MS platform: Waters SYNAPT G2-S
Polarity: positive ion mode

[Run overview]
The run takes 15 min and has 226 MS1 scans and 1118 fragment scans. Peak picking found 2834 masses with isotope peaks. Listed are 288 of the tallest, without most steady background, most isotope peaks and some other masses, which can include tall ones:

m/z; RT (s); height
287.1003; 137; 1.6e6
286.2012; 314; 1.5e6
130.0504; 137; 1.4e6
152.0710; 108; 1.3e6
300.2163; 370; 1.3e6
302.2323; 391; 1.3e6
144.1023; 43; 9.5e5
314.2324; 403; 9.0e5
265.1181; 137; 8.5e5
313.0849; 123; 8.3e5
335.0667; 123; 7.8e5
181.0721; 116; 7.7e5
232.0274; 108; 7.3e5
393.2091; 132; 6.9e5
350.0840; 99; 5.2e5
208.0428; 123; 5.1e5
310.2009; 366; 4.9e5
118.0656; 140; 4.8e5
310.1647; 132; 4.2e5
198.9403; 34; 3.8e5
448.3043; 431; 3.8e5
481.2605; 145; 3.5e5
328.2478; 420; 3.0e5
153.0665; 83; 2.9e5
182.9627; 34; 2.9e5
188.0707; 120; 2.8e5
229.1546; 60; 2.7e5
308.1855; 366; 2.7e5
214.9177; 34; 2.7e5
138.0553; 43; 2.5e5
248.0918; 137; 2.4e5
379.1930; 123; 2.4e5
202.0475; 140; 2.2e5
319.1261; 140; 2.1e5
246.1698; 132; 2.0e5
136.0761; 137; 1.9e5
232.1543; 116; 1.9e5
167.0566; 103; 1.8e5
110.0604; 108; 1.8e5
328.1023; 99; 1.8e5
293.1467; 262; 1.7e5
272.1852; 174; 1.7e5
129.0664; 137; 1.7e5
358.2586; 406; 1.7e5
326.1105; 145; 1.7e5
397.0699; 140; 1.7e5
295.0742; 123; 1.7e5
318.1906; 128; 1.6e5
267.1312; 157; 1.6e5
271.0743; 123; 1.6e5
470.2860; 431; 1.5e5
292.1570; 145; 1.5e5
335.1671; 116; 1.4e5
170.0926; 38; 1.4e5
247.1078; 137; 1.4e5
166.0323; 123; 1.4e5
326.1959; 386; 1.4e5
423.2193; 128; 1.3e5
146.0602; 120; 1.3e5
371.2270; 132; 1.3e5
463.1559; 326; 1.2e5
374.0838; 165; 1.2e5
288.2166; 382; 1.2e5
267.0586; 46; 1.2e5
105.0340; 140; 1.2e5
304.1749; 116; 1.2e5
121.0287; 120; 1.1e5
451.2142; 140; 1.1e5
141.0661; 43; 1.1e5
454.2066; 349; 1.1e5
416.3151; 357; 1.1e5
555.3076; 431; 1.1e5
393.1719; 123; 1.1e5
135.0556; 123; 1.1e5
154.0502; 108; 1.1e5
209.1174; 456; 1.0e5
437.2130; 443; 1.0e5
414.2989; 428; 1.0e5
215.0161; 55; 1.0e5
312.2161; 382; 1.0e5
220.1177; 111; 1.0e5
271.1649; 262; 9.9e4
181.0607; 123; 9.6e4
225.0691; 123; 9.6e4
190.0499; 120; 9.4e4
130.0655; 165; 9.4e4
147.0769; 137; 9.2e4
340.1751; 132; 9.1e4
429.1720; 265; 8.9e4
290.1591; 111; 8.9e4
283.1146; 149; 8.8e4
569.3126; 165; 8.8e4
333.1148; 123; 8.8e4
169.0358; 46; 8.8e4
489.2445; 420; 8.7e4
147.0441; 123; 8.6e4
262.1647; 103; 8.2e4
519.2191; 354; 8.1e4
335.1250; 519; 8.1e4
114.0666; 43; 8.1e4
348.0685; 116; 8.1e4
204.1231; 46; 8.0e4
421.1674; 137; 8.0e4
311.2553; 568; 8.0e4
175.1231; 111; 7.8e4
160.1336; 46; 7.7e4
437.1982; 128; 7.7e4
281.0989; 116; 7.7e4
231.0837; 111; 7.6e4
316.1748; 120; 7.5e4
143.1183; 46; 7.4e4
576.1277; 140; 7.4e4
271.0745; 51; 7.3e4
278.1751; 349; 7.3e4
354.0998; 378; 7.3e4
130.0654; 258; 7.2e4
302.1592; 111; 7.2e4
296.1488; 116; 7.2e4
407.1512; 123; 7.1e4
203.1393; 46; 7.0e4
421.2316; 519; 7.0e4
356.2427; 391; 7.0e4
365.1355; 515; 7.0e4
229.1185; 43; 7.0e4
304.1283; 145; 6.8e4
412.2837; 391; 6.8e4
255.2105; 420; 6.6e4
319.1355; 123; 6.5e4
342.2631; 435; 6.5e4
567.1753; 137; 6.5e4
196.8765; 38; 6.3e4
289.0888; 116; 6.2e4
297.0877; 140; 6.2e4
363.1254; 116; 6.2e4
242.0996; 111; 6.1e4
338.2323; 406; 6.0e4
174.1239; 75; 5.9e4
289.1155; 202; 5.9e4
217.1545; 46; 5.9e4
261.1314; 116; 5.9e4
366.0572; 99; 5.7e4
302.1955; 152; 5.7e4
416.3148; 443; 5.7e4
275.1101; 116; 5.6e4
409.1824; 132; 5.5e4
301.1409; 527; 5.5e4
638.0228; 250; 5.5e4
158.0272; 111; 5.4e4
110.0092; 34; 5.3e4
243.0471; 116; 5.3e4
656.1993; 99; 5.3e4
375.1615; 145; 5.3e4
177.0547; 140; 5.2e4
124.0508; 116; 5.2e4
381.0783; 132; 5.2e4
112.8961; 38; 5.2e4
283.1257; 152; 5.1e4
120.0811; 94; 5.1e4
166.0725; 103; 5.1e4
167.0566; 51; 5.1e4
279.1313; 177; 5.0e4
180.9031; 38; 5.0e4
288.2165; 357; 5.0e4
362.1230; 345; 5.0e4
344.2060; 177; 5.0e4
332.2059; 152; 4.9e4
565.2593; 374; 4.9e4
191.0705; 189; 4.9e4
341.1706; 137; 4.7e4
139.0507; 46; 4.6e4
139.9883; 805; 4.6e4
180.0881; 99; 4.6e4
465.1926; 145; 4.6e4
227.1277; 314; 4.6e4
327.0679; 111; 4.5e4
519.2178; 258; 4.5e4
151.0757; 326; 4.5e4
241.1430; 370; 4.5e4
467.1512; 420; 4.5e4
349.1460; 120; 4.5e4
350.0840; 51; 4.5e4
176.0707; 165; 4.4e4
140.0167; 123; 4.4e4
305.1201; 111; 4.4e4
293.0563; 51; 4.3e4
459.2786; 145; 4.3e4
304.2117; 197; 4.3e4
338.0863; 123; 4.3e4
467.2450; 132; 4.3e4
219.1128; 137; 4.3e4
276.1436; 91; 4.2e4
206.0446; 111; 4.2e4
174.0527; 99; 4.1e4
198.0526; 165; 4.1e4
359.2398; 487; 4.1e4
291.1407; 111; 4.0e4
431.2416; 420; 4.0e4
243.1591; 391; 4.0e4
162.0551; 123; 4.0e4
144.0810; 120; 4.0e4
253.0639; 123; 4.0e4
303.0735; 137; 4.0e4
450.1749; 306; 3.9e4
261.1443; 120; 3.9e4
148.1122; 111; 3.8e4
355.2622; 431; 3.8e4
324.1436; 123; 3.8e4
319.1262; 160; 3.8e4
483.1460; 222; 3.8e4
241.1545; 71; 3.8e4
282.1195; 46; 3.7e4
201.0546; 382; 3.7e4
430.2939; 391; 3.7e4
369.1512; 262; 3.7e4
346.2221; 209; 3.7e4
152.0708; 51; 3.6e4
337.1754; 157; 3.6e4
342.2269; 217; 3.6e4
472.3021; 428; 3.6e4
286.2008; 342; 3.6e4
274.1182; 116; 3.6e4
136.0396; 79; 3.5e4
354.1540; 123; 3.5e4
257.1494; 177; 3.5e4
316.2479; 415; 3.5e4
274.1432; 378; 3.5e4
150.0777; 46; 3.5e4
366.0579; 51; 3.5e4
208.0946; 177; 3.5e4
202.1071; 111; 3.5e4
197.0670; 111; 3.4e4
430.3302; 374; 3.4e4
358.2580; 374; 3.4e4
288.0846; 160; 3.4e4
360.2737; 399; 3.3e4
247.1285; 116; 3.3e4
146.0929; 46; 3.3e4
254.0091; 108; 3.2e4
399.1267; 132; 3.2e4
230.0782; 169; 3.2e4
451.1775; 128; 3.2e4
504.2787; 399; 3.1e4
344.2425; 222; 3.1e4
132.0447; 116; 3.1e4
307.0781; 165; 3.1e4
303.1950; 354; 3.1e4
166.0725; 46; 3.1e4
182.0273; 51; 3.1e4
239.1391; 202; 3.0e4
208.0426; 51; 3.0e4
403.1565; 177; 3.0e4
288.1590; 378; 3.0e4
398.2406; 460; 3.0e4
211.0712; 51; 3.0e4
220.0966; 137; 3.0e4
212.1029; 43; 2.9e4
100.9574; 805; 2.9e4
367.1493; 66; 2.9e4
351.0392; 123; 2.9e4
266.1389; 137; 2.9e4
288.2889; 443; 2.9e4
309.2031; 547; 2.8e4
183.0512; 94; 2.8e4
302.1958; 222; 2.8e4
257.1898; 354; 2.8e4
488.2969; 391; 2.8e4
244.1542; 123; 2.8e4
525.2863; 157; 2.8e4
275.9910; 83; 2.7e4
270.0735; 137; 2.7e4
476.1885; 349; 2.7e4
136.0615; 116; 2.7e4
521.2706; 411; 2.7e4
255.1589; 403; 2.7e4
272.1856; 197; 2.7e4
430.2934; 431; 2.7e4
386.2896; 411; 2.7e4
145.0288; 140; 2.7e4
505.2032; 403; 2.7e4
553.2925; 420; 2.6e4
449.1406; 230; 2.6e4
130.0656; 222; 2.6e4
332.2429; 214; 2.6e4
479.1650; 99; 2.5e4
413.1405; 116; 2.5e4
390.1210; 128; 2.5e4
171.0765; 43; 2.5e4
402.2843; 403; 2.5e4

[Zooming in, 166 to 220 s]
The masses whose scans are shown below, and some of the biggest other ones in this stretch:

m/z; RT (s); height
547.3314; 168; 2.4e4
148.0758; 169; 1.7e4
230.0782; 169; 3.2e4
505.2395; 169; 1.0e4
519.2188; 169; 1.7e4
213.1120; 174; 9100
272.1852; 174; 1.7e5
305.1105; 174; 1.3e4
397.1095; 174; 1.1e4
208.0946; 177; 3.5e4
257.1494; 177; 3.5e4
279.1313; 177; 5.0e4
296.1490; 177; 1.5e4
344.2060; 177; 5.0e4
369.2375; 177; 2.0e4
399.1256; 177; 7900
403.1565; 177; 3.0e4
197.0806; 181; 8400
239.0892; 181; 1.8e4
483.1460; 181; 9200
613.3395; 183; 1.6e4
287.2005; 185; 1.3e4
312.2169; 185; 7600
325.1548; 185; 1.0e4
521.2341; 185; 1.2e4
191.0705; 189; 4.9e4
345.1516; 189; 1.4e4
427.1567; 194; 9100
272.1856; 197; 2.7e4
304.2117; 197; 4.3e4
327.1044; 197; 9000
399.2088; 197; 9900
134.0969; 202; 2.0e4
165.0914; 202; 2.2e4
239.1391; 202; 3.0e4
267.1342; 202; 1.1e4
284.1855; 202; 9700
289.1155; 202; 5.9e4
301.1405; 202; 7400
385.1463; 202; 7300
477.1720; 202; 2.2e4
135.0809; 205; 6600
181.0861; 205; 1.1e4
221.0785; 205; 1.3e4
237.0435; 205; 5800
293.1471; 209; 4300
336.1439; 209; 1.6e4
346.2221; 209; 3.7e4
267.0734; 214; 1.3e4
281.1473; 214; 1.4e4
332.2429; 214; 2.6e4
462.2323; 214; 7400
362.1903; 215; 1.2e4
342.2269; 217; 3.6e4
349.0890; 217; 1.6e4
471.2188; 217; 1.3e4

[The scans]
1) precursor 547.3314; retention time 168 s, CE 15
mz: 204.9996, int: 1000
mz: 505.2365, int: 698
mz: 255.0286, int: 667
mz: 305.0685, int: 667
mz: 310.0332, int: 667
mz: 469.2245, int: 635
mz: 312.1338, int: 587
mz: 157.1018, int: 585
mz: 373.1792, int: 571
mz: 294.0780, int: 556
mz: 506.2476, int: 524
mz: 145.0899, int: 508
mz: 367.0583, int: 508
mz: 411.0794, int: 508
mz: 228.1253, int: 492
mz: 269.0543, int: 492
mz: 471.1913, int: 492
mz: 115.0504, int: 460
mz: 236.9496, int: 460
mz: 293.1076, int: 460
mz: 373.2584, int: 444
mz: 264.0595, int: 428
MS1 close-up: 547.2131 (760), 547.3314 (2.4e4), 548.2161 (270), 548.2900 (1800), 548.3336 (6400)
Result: Tentative composition C24H51O13+. This scan alone may not settle the call. Some main peaks are unassigned, so the spectrum may be mixed.

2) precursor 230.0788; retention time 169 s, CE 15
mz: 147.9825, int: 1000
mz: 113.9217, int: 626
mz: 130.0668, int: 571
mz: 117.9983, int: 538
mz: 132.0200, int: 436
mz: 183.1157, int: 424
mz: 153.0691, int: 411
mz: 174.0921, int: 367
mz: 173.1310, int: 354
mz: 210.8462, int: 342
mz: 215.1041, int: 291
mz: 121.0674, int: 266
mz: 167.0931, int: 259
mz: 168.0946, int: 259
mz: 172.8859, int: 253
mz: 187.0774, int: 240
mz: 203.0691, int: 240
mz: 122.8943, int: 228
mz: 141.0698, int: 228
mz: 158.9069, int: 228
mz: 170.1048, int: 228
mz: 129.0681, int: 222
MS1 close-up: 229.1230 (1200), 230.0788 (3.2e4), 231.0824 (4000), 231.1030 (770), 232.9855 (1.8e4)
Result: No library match. No confident formula. Mass differences fit HCN to 203.0691.

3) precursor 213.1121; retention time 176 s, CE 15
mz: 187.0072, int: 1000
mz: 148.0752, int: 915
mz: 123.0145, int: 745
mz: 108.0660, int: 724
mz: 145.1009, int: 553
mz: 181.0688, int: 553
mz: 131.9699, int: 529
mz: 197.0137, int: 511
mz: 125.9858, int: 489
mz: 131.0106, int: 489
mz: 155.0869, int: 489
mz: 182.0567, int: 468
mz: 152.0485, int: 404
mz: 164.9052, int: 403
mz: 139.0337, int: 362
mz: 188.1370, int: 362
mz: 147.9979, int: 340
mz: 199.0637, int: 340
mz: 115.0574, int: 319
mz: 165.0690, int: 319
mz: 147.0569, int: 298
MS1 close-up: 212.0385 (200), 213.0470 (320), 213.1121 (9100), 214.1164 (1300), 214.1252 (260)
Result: Tentative composition C11H17O4+. This scan alone may not settle the call. Some main peaks are unassigned, so the spectrum may be mixed.

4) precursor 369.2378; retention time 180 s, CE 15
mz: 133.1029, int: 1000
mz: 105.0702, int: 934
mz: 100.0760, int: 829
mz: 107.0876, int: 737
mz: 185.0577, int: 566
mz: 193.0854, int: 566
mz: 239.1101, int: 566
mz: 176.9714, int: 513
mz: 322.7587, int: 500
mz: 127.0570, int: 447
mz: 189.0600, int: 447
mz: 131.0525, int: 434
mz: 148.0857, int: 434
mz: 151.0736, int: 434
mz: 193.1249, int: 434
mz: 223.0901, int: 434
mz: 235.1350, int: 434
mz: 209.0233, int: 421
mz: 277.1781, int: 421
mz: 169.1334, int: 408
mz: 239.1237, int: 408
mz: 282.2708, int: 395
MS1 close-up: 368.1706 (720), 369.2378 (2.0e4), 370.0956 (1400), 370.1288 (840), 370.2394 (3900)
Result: Tentative composition C19H33N2O5+. This scan alone may not settle the call. Some main peaks are unassigned, so the spectrum may be mixed.

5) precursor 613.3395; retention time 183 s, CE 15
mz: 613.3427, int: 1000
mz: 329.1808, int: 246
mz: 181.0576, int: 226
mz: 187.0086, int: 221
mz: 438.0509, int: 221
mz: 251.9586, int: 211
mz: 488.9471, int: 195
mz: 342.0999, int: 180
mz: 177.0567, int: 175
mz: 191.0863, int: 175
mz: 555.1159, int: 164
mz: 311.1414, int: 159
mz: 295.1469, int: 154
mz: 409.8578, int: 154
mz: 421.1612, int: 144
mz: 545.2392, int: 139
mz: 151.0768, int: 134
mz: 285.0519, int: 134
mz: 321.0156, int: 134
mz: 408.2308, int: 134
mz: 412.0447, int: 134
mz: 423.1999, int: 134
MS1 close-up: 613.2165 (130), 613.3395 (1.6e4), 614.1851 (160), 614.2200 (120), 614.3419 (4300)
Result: Composition C26H54NaO14+; not identified further. This ion alone may not settle the call.

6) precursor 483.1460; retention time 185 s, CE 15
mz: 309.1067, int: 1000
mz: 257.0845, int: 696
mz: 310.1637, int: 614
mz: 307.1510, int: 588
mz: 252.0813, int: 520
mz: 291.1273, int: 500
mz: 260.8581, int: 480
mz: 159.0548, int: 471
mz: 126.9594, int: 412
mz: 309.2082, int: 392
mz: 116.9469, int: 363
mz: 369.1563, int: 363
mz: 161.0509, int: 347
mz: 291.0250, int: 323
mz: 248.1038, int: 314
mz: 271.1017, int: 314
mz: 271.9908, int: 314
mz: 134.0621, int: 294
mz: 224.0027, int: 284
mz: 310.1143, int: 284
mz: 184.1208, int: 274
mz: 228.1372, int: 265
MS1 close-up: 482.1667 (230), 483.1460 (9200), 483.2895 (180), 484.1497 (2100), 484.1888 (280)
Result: Tentative composition C20H28NaO12+. This scan alone may not settle the call.

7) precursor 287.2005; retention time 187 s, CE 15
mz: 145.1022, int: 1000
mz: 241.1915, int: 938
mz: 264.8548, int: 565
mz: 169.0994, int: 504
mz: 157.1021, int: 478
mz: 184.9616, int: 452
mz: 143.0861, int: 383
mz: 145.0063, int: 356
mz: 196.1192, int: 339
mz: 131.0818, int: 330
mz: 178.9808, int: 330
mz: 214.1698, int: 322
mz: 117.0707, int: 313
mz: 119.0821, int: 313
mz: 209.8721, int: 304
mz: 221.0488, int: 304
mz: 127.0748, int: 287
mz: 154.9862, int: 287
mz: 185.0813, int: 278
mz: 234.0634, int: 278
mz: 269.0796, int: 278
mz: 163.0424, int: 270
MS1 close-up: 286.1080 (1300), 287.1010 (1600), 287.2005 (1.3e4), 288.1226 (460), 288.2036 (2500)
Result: Composition C19H27O2+; not identified further. Some main peaks are unassigned, so the spectrum may be mixed.

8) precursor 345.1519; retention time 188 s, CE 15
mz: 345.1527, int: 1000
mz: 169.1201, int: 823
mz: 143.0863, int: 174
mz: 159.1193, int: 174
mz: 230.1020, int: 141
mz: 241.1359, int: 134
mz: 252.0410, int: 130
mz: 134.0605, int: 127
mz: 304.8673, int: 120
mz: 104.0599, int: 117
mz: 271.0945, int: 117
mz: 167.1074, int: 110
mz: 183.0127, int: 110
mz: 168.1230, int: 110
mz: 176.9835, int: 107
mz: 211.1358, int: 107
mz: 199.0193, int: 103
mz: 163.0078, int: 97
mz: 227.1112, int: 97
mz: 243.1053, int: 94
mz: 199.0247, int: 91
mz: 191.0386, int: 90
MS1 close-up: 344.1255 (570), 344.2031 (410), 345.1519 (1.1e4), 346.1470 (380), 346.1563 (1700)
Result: Tentative composition C14H26NaO8+. This scan alone may not settle the call.

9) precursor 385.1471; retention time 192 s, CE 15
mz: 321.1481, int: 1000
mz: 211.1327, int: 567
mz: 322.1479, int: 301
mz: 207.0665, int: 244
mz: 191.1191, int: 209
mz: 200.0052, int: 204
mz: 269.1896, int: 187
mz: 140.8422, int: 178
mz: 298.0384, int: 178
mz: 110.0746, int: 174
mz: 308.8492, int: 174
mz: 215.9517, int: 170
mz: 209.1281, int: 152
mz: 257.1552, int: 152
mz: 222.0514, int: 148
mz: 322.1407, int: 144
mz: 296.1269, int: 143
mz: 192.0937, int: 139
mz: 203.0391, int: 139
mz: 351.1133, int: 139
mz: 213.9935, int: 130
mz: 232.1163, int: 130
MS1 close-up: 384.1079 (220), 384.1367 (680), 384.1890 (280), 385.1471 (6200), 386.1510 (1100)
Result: Tentative composition C16H26NaO9+. This ion alone may not settle the call. Some main peaks are unassigned, so the spectrum may be mixed.

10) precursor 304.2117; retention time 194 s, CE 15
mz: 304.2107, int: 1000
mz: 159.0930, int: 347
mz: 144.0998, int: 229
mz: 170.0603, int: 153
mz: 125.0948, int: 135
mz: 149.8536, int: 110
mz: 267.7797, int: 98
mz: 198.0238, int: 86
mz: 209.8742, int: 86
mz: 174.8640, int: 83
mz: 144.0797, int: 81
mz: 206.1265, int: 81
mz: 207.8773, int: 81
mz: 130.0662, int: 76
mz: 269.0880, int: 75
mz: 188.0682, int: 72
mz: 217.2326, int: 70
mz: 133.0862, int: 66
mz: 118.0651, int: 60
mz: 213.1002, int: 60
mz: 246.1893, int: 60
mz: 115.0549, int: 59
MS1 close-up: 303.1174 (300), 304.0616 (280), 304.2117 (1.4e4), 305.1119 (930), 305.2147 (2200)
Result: Tentative composition C15H30NO5+. This scan alone may not settle the call.

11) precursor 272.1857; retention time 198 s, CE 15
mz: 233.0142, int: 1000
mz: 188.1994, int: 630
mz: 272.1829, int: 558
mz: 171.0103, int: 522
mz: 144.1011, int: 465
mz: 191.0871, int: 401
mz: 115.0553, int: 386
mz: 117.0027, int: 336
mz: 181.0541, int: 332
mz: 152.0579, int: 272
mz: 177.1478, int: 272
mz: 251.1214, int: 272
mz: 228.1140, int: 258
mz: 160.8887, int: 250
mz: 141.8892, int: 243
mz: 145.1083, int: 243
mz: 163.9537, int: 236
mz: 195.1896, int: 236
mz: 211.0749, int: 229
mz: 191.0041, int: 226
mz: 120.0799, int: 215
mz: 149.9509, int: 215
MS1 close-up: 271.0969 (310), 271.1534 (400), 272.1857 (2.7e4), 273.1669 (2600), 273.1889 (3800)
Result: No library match. No confident formula.

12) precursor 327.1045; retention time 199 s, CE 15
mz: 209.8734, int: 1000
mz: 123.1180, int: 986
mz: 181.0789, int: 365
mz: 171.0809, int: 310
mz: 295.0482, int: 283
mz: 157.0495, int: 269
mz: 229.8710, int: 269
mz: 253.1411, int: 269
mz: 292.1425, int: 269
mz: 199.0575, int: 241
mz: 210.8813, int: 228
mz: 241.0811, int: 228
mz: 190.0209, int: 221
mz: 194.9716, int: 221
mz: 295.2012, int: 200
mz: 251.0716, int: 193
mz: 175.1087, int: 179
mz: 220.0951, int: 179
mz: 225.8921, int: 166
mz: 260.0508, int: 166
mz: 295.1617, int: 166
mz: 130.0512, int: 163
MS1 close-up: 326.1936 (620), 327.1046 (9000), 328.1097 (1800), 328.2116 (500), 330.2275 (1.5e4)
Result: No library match. No confident formula. Small ions: 123.1180 C9H15+.

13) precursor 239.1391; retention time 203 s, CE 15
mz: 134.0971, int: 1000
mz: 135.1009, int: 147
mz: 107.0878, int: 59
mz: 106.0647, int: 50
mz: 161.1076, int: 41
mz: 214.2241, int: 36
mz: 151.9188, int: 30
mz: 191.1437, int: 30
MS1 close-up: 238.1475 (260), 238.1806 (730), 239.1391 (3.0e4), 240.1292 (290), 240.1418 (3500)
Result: Likely formula C12H18N2O3 ([M+H]+, ion C12H19N2O3+). (p = 0.90).
Fragment ions: 161.1076 C10H13N2+ (loss of C2H6O3); 134.0971 C9H12N+; 106.0647 C7H8N+
Possible structures for C12H18N2O3 [M+H]+ (probability): CC(=O)NC(CCCCn1cccc1)C(=O)O (in silico) 0.21; other 0.79

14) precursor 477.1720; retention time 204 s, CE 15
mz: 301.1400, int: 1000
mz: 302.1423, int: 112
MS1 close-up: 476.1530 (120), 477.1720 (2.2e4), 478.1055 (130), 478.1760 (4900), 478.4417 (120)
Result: Tentatively alpha-CEHC glucuronide, Cc1c(C)c2c(c(C)c1OC1OC(C(=O)O)C(O)C(O)C1O)CCC(C)(CCC(=O)O)O2 or a related isomer (C22H30O10, [M+Na]+). This scan alone may not settle the call. (p = 0.53).
Fragment ions: 301.1400 C16H22NaO4+
Possible structures for C22H30O10 [M+Na]+ (probability): alpha-CEHC glucuronide, Cc1c(C)c2c(c(C)c1OC1OC(C(=O)O)C(O)C(O)C1O)CCC(C)(CCC(=O)O)O2 0.24; other 0.76

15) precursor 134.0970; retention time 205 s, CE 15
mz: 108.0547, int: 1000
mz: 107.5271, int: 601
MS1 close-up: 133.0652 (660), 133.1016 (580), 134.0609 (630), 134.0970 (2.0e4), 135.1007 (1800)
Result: Elutes with scan 13, which has this ion among its fragments, so it may be a piece formed before the scan. Without that clue: Tentative composition C9H12N+. This scan alone may not settle the call. Some main peaks are unassigned, so the spectrum may be mixed.

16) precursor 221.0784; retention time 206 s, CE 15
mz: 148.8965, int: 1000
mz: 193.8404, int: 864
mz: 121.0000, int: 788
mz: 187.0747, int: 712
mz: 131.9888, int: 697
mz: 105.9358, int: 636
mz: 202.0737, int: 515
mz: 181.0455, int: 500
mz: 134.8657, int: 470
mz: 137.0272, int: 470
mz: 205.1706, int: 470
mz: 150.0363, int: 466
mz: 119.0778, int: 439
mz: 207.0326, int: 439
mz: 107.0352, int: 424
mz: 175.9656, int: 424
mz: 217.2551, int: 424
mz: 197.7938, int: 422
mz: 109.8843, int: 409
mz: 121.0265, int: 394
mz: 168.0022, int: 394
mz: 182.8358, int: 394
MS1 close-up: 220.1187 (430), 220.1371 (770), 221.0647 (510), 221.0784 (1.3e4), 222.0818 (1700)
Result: Tentative composition C10H14NaO4+. This ion alone may not settle the call. Some main peaks are unassigned, so the spectrum may be mixed.

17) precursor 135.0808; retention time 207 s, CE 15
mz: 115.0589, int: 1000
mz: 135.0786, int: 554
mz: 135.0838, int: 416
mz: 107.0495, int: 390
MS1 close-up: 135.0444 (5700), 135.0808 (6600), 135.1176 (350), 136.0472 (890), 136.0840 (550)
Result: Composition C9H11O+; not identified further. Possibly formed in the source. The spectrum may be mixed.

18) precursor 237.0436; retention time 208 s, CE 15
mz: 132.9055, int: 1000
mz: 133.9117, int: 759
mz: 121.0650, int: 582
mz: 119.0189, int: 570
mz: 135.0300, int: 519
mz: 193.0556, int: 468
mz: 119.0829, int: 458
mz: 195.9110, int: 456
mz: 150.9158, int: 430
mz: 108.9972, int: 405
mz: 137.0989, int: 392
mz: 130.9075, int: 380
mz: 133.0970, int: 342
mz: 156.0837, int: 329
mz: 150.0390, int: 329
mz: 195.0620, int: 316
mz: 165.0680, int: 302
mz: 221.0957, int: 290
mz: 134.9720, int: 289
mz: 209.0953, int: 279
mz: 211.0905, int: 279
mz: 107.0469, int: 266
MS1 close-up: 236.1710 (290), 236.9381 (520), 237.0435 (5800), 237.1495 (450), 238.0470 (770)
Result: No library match. No confident formula.

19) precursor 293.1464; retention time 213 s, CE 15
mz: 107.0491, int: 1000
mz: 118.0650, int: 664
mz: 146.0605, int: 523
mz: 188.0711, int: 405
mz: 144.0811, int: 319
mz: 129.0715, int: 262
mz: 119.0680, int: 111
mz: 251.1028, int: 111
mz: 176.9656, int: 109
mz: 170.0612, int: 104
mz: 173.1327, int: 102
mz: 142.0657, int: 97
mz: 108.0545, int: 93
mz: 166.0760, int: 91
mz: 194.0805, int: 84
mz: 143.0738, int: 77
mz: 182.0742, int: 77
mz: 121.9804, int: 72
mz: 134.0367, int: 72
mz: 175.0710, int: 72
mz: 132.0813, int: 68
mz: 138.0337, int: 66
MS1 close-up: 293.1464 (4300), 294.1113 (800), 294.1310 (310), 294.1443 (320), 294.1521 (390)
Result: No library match. No confident formula.

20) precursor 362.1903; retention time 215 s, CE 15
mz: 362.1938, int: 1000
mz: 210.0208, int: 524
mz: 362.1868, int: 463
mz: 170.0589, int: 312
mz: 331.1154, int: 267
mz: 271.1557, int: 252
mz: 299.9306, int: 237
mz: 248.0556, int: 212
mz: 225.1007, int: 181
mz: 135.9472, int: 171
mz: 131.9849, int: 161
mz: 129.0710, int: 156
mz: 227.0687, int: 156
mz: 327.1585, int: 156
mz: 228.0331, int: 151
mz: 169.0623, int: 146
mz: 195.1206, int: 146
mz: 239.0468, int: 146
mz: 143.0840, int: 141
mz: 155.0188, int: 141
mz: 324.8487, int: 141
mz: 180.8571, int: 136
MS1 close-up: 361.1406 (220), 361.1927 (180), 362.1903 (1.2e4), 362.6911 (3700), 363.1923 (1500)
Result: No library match. No confident formula. Small ions: 129.0710 C10H9+.

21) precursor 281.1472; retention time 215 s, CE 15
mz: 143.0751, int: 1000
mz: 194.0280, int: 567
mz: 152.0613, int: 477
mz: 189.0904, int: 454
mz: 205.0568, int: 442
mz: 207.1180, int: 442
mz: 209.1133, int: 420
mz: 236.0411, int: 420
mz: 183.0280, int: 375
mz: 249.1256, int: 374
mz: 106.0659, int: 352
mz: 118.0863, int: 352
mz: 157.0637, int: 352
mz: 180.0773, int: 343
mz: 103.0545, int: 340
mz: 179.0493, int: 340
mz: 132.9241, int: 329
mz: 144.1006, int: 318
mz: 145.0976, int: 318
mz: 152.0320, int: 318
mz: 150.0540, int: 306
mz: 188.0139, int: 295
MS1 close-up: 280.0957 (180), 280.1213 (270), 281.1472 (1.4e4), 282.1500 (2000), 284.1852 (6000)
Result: Tentative composition C12H22N2NaO4+. This ion alone may not settle the call.

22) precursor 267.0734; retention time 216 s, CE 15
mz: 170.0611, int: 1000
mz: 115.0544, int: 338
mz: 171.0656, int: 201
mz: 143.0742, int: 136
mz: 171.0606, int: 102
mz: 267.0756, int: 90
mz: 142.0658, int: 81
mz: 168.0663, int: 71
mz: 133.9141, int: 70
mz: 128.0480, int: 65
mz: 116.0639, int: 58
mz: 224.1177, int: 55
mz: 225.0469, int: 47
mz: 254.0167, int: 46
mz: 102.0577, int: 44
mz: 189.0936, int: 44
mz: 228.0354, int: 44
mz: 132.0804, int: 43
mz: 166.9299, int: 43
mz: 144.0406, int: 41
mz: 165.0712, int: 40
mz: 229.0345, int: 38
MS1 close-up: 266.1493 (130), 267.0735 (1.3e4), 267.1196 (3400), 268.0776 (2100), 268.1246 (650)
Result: Tentative composition C13H12N2NaO3+. This scan alone may not settle the call. (p = 0.76).
Fragment ions: 267.0756 C13H12N2NaO3+ precursor; 170.0611 C11H8NO+ (loss of C2H4NNaO2); 168.0663 C8H10NO3+ (loss of C5H2NNa); 142.0658 C10H8N+; 132.0804 C9H10N+; 128.0480 C7H7NNa+; 115.0544 C9H7+
Possible structures for C13H12N2O3 [M+Na]+ (probability): 2-[3-(1H-indol-2-yl)prop-2-enoylamino]acetic acid, O=C(O)CNC(=O)C=Cc1cc2ccccc2[nH]1 0.11; Indolyl-3-acryloylglycine, O=C(O)CNC(=O)C=Cc1c[nH]c2ccccc12 0.04; other 0.85

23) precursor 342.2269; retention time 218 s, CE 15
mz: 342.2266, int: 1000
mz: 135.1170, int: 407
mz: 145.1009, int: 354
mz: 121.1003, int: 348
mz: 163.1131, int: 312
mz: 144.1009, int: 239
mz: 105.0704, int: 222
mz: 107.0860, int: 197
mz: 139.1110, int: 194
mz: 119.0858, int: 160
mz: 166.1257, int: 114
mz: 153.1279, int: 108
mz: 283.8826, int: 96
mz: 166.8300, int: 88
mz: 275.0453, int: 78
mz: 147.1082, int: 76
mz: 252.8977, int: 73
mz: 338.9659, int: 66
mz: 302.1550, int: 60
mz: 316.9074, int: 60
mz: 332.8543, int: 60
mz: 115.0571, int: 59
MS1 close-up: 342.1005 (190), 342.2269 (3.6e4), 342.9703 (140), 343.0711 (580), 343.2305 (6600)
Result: Tentative composition C18H32NO5+. This scan alone may not settle the call. (p = 0.76).
Fragment ions: 342.2266 C18H32NO5+ precursor; 163.1131 C11H15O+; 153.1279 C10H17O+; 145.1009 C11H13+; 144.1009 C7H14NO2+; 139.1110 C9H15O+; 135.1170 C10H15+; 121.1003 C9H13+; 119.0858 C9H11+; 107.0860 C8H11+; 105.0704 C8H9+

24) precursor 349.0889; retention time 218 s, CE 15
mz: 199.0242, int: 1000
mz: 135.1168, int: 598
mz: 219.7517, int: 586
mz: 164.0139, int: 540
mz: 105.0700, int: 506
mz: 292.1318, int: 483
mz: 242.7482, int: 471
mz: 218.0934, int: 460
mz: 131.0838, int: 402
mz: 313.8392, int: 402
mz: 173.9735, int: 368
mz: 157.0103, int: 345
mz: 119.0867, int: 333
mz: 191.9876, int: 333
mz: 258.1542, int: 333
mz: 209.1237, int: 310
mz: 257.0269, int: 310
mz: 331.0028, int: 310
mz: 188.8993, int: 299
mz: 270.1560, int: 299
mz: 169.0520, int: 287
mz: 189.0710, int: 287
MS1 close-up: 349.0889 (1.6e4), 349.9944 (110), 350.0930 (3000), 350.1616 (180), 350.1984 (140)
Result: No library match. No confident formula. Small ions: 135.1168 C10H15+, 119.0867 C9H11+, 105.0700 C8H9+.

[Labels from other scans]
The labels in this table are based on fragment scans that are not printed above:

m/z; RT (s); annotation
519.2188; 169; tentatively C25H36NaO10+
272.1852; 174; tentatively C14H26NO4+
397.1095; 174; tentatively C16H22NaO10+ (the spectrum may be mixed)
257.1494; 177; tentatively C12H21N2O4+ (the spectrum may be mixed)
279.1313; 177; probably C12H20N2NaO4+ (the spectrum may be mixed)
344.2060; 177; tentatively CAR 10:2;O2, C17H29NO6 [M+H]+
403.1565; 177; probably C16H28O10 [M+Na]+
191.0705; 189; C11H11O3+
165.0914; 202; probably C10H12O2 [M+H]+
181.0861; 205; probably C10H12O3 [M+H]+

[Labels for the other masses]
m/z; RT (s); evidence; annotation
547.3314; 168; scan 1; tentatively C24H51O13+ (the spectrum may be mixed)
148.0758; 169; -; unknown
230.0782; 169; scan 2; unknown
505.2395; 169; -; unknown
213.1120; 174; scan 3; tentatively C11H17O4+ (the spectrum may be mixed)
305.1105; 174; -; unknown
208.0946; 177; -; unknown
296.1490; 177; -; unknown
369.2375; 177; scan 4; tentatively C19H33N2O5+ (the spectrum may be mixed)
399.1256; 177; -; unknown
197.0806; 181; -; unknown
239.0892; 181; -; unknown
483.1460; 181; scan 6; tentatively C20H28NaO12+
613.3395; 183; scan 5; probably C26H54NaO14+
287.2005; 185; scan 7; probably C19H27O2+ (the spectrum may be mixed)
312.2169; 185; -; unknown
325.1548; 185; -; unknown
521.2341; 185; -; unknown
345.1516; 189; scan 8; tentatively C14H26NaO8+
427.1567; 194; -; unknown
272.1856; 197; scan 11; unknown
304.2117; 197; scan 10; tentatively C15H30NO5+
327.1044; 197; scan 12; unknown
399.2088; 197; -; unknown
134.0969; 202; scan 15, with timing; C9H12N+, probably an in-source fragment of the molecule that gives 239.1391 (C12H18N2O3)
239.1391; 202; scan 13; probably C12H18N2O3 [M+H]+
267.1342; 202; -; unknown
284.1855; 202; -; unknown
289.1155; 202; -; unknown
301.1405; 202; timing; probably an in-source fragment of the molecule that gives 477.1720 (tentatively alpha-CEHC glucuronide or an isomer)
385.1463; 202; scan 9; tentatively C16H26NaO9+ (the spectrum may be mixed)
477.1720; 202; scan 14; tentatively alpha-CEHC glucuronide or an isomer, C22H30O10 [M+Na]+
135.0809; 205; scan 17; probably C9H11O+ (the spectrum may be mixed)
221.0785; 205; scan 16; tentatively C10H14NaO4+ (the spectrum may be mixed)
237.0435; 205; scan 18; unknown
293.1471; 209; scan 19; unknown
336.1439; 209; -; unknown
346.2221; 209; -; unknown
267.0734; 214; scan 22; tentatively C13H12N2NaO3+
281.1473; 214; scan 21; tentatively C12H22N2NaO4+
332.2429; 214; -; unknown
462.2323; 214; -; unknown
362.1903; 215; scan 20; unknown
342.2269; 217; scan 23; tentatively C18H32NO5+
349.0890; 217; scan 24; unknown
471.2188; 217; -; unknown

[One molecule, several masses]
- At 202 s, 2 masses probably come from one molecule, tentatively alpha-CEHC glucuronide or an isomer (C22H30O10): 477.1720 [M+Na]+ and 301.1405 fragment.
- At 202 s, 2 masses probably come from one molecule, C12H18N2O3: 239.1391 [M+H]+ and 134.0969 fragment.